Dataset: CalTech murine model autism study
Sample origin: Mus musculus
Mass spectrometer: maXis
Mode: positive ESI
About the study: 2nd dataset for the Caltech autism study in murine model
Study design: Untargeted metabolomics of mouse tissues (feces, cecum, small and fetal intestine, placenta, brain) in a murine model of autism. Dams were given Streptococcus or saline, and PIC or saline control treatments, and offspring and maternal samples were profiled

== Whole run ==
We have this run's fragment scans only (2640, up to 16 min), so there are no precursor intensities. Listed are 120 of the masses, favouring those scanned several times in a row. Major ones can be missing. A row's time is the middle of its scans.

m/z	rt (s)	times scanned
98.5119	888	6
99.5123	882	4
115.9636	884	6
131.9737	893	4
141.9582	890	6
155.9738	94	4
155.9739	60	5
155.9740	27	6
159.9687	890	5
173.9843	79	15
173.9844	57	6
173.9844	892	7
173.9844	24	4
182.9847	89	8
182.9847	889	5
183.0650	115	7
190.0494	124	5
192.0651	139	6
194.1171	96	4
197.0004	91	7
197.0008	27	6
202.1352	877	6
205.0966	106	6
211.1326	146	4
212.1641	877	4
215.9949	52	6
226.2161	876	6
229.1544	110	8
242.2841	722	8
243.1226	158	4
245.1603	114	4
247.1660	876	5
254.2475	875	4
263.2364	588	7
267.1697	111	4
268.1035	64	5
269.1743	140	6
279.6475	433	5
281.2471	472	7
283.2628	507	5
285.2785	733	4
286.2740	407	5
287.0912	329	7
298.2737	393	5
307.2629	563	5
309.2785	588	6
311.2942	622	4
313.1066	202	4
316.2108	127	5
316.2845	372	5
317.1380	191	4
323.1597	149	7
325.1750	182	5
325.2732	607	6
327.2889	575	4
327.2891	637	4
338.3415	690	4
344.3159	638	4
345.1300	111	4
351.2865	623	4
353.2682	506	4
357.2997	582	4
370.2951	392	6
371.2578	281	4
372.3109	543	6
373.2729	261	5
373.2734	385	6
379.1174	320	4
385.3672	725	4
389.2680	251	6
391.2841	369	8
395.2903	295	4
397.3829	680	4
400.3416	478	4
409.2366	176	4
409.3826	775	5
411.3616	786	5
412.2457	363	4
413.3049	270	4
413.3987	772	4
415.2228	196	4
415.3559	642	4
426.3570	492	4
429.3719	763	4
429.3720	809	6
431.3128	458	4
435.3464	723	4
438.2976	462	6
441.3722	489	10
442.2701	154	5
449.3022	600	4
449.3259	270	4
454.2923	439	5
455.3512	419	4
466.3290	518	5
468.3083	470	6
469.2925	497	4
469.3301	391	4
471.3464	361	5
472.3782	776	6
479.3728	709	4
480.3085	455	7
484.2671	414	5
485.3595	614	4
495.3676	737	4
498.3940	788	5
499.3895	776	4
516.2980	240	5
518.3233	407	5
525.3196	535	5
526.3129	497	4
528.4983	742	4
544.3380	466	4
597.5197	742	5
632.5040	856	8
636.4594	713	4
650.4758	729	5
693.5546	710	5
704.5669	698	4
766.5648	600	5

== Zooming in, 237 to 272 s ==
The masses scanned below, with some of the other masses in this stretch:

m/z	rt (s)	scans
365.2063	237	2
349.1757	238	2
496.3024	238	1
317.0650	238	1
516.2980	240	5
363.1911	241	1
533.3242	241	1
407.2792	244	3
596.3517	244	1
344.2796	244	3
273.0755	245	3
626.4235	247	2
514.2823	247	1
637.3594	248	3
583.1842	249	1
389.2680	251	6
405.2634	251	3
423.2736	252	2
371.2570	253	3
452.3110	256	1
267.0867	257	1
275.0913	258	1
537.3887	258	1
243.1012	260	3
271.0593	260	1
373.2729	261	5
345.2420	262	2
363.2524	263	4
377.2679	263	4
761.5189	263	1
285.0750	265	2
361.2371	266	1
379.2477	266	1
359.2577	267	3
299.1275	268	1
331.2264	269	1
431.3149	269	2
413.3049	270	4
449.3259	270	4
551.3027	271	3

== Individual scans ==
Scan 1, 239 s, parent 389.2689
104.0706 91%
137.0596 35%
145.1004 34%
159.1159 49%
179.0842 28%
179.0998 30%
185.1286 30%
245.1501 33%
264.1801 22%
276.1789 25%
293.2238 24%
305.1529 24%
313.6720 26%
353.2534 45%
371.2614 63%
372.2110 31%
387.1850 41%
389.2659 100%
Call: Ion formula probably C24H37O4+. Much of the strong signal is not assigned to this ion.

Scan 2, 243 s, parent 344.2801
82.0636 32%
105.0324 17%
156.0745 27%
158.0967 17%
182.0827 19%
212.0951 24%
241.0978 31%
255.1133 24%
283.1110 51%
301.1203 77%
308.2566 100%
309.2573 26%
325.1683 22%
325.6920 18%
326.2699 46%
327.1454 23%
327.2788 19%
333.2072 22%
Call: Precursor loses H2O to 326.2699. Ion formula C19H38NO4+; adduct and structure open. This scan alone may not settle the call. Much of the strong signal is not assigned to this ion.

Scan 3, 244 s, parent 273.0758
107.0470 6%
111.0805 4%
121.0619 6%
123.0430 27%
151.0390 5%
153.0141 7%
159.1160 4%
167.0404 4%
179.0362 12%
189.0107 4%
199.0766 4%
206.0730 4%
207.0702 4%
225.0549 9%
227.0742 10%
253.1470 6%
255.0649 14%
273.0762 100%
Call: Precursor loses H2O to 255.0649. Ion formula C15H13O5+; adduct and structure open.

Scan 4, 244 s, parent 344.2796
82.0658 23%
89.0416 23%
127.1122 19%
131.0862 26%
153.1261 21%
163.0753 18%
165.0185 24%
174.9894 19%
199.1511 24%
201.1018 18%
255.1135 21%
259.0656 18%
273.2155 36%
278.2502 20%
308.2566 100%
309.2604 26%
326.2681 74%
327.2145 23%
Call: Precursor loses H2O to 326.2681. Ion formula C19H38NO4+; adduct and structure open. Much of the strong signal is not assigned to this ion.

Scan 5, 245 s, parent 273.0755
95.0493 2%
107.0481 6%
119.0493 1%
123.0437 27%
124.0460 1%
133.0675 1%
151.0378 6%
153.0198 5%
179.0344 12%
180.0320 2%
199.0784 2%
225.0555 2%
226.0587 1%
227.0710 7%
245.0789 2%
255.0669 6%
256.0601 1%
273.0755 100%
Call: Ion formula C15H13O5+; adduct and structure open. This scan alone may not settle the call. (p = 0.97)

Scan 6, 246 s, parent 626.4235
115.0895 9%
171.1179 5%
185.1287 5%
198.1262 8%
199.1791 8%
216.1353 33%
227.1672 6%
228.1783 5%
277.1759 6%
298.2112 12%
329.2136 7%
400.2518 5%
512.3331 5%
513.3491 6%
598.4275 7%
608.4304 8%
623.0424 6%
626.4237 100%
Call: Precursor loses CO to 598.4275.

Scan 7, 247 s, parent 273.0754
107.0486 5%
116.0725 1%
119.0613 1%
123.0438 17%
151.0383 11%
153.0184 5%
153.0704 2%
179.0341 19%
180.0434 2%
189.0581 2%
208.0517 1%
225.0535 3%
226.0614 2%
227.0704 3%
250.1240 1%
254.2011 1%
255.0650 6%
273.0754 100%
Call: C15H13O5+; most likely C15H12O5 as [M+H]+. No structure assigned. (p = 0.94). Likely class: Isoflavonoids.
Chance of each structure for C15H12O5 [M+H]+: 0.52 BIDD:ER0071, O=C1c2c(O)cc(O)cc2OCC1c1ccc(O)cc1 | 0.18 6-Hydroxydihydrodaidzein, O=C1c2cc(O)c(O)cc2OCC1c1ccc(O)cc1 | 0.05 8-Hydroxydihydrodaidzein, O=C1c2ccc(O)c(O)c2OCC1c1ccc(O)cc1 | 0.04 7,8-dihydroxy-3-(4-hydroxyphenyl)-3,4-dihydrochromen-2-one, O=C1Oc2c(ccc(O)c2O)CC1c1ccc(O)cc1 | 0.21 other

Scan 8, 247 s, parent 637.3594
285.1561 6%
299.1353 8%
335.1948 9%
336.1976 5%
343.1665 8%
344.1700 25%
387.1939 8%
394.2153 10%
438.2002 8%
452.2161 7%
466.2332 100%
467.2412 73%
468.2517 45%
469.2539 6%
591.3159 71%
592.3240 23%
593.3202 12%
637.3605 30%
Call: Precursor loses C2H6O to 591.3159. Ion formula probably C35H49N4O7+. (p = 0.69)

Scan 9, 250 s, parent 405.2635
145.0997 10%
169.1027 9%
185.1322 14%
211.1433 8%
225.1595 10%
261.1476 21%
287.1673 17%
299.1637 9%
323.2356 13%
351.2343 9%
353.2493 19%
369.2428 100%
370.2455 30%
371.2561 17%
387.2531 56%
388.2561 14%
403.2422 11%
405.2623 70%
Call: Precursor loses H2O to 387.2531, 2 H2O to 369.2428. C24H37O5+; most likely C24H36O5 as [M+H]+. No structure assigned.

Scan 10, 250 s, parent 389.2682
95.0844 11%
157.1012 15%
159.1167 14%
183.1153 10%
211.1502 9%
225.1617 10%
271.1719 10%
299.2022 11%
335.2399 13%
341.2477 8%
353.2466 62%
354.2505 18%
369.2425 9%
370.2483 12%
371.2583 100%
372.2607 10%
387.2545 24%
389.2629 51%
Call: Precursor loses 2 H2O to 353.2466. Fragments with one fitting formula: 159.1167 C12H15+, 157.1012 C12H13+.

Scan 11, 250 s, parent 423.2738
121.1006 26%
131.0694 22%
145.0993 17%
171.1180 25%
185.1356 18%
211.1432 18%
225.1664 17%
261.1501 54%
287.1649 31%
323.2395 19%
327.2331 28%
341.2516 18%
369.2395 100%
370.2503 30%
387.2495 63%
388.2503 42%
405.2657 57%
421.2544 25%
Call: C24H39O6+; most likely C24H38O6 as [M+H]+. No structure assigned.

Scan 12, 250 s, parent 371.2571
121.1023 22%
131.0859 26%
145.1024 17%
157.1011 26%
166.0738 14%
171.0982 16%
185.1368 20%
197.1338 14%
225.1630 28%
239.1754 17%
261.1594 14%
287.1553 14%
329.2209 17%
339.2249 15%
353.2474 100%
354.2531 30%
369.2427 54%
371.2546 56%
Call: Ion formula C24H35O3+; adduct and structure open.

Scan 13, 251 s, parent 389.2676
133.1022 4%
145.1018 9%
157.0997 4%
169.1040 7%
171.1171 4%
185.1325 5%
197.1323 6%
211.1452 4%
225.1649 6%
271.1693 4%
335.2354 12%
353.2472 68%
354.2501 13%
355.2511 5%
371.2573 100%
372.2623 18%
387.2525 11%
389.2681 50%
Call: Precursor loses H2O to 371.2573, 3 H2O to 335.2354. Ion formula C24H37O4+; adduct and structure open. (p = 0.98). Likely class: Steroids and steroid derivatives. This scan alone may not settle the call.
Chance of each structure for C24H36O4 [M+H]+: 0.22 3,12-Diketocholanic acid, CC(CCC(=O)O)C1CCC2C3CCC4CC(=O)CCC4(C)C3CC(=O)C12C | 0.78 other

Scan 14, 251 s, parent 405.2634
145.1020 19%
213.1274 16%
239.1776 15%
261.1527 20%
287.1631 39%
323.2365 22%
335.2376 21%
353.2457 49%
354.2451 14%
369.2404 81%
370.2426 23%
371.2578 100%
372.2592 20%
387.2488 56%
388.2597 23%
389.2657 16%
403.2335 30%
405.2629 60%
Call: Appears at about the same time as scan 11, and together they fit one molecule, C24H38O6, as [M+H]+ there and [M+H-H2O]+ here. The ion is then C24H37O5+.

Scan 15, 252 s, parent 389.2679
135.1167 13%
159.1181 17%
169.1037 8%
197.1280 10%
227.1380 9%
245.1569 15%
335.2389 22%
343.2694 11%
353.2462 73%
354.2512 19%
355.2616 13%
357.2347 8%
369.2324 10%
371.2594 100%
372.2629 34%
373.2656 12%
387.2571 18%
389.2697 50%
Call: Precursor loses 2 H2O to 353.2462. Fragments with one fitting formula: 135.1167 C10H15+.

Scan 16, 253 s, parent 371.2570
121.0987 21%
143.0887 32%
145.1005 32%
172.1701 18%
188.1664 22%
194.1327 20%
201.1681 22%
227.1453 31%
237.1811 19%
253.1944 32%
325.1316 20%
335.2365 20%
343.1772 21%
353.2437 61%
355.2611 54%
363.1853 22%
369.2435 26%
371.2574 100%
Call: Ion formula probably C24H35O3+. Much of the strong signal is not assigned to this ion.

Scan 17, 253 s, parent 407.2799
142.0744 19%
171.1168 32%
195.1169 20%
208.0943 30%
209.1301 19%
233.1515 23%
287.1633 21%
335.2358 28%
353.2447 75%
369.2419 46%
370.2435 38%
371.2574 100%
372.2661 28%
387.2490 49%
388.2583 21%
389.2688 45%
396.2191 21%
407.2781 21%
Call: Precursor loses H2O to 389.2688, 2 H2O to 371.2574. Ion formula probably C24H39O5+.

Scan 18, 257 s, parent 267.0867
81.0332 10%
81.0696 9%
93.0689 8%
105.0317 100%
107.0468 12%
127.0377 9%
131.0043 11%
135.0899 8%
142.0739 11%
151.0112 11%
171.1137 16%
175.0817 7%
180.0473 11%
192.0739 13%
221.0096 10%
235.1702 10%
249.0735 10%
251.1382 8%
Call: Fragments with one fitting formula: 81.0696 C6H9+, 81.0332 C5H5O+.

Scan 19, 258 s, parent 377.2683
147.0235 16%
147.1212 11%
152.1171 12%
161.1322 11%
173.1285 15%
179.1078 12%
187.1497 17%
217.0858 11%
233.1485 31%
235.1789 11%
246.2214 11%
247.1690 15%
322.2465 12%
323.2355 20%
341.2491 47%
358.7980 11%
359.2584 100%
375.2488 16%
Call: Precursor loses 3 H2O to 323.2355. C23H37O4+; most likely C23H36O4 as [M+H]+. No structure assigned.

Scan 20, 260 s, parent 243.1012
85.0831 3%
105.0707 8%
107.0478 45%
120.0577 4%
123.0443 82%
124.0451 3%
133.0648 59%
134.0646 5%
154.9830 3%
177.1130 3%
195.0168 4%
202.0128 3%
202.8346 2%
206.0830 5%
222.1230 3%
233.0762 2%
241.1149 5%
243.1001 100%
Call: C15H15O3+; most likely C15H14O3 as [M+H]+. No structure assigned. This scan alone may not settle the call. (p = 0.83).
Chance of each structure for C15H14O3 [M+H]+: 0.24 Equol, Oc1ccc(C2COc3cc(O)ccc3C2)cc1 | 0.08 3-(3-hydroxyphenyl)-3,4-dihydro-2H-1-benzopyran-7-ol, Oc1cccc(C2COc3cc(O)ccc3C2)c1 | 0.03 7,4'-Dihydroxyflavan, Oc1ccc(C2CCc3ccc(O)cc3O2)cc1 | 0.65 other

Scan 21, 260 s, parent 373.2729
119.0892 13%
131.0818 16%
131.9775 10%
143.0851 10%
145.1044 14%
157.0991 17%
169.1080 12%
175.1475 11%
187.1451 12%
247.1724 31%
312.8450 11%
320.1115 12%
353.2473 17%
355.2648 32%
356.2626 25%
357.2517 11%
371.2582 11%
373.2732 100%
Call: Ion formula probably C24H37O3+. Much of the strong signal is not assigned to this ion.

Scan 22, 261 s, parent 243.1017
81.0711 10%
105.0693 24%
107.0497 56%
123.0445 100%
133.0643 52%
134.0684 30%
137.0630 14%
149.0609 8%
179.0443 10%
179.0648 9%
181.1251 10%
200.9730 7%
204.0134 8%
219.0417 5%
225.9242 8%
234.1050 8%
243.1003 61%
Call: C15H15O3+; most likely C15H14O3 as [M+H]+. No structure assigned. This scan alone may not settle the call. (p = 0.79).
Chance of each structure for C15H14O3 [M+H]+: 0.21 Equol, Oc1ccc(C2COc3cc(O)ccc3C2)cc1 | 0.07 3-(3-hydroxyphenyl)-3,4-dihydro-2H-1-benzopyran-7-ol, Oc1cccc(C2COc3cc(O)ccc3C2)c1 | 0.72 other

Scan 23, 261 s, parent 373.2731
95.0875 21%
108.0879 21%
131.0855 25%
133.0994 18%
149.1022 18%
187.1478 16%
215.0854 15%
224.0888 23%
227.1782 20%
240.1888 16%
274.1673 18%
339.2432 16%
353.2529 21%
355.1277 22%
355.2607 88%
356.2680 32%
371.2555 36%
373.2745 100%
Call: Precursor loses H2O to 355.2607. Ion formula C24H37O3+; adduct and structure open.

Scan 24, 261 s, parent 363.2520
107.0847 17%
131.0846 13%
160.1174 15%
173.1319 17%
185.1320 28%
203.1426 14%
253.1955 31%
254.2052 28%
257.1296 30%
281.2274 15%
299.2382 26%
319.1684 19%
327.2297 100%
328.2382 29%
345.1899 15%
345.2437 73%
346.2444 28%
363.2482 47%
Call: Precursor loses 2 H2O to 327.2297. Ion formula C22H35O4+; adduct and structure open.

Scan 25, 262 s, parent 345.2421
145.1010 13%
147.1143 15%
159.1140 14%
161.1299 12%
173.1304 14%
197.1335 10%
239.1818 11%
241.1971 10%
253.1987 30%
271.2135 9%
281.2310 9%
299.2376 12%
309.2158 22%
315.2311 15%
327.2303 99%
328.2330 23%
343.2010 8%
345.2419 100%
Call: Precursor loses H2O to 327.2303, CH2O to 315.2311. Ion formula C22H33O3+; adduct and structure open. This scan alone may not settle the call.

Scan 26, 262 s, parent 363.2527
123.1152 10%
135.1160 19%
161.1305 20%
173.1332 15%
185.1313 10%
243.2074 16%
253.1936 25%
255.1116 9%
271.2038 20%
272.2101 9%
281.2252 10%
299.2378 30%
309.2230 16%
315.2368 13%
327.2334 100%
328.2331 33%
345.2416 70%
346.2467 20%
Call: Precursor loses H2O to 345.2416. Ion formula C22H35O4+; adduct and structure open. This scan alone may not settle the call.

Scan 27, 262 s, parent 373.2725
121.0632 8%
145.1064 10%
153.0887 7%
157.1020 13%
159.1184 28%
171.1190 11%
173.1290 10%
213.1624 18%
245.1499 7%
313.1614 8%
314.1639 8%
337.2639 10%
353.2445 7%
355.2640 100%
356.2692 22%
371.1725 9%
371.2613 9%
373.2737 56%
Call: Ion formula probably C24H37O3+.

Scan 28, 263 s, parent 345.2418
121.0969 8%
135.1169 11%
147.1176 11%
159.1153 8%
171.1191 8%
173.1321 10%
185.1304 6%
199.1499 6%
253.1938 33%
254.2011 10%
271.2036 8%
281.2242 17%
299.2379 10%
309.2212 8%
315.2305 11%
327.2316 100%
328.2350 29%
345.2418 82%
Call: Ion formula C22H33O3+; adduct and structure open. (p = 1.00)

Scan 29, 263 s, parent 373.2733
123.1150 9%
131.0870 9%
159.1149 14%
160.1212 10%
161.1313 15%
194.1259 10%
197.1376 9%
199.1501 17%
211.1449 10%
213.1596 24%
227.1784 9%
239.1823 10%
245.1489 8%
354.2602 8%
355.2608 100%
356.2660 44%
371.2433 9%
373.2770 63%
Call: Precursor loses H2O to 355.2608. Fragments with one fitting formula: 161.1313 C12H17+.

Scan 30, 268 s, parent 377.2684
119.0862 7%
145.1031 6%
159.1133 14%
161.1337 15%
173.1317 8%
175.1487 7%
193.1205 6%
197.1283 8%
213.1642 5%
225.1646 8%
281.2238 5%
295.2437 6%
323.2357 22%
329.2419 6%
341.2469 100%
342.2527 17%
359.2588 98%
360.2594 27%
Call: Precursor loses 2 H2O to 341.2469, 3 H2O to 323.2357. Ion formula C23H37O4+; adduct and structure open. This scan alone may not settle the call.

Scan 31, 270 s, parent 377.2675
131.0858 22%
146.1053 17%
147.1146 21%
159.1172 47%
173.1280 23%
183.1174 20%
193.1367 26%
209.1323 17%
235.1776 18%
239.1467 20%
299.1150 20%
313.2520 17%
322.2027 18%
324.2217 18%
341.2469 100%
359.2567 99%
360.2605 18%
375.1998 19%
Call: Precursor loses H2O to 359.2567, CH2O2 + H2O to 313.2520. Ion formula C23H37O4+; adduct and structure open. Much of the strong signal is not assigned to this ion.

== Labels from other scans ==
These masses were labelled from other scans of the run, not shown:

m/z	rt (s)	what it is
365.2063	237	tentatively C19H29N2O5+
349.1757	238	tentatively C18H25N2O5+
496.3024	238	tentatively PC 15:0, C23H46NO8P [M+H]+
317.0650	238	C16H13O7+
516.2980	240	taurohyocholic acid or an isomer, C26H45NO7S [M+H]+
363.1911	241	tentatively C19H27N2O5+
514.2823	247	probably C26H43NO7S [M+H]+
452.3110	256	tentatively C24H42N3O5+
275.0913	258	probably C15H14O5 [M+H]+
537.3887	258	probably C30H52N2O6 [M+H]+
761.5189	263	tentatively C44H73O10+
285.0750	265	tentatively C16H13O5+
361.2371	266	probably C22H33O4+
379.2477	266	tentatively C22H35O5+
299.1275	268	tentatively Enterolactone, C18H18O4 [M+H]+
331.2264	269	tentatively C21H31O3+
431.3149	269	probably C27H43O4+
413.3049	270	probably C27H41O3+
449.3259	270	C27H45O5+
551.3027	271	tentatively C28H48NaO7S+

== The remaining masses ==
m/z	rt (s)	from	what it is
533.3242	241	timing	probably [M+NH4]+ of the molecule that gives 516.2980 (taurohyocholic acid or an isomer)
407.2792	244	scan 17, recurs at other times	tentatively C24H39O5+ (perhaps background, or a peak's tail)
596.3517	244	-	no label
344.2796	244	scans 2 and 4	probably C19H38NO4+ (the spectrum may be mixed)
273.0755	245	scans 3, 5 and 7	probably C15H12O5 [M+H]+
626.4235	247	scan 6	no label
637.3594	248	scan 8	tentatively C35H49N4O7+
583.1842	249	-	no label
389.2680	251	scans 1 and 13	tentatively C24H37O4+ (the spectrum may be mixed)
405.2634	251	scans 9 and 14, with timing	probably [M+H-H2O]+ of the molecule that gives 423.2736 (C24H38O6)
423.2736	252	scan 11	probably C24H38O6 [M+H]+
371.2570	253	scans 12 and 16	probably C24H35O3+
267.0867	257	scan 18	no label
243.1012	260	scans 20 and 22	probably C15H14O3 [M+H]+
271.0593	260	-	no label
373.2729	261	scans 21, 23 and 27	tentatively C24H37O3+ (the spectrum may be mixed)
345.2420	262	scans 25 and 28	probably C22H33O3+
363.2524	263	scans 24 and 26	probably C22H35O4+
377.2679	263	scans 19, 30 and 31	probably C23H36O4 [M+H]+
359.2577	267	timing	probably [M+H-H2O]+ of the molecule that gives 377.2679 (C23H36O4)

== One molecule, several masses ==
- At 240 s, 2 masses probably come from one molecule, taurohyocholic acid or an isomer (C26H45NO7S): 516.2980 [M+H]+ and 533.3242 [M+NH4]+.
- At 252 s, 2 masses probably come from one molecule, C24H38O6: 423.2736 [M+H]+ and 405.2634 [M+H-H2O]+.
- At 263 s, 2 masses probably come from one molecule, C23H36O4: 377.2679 [M+H]+ and 359.2577 [M+H-H2O]+.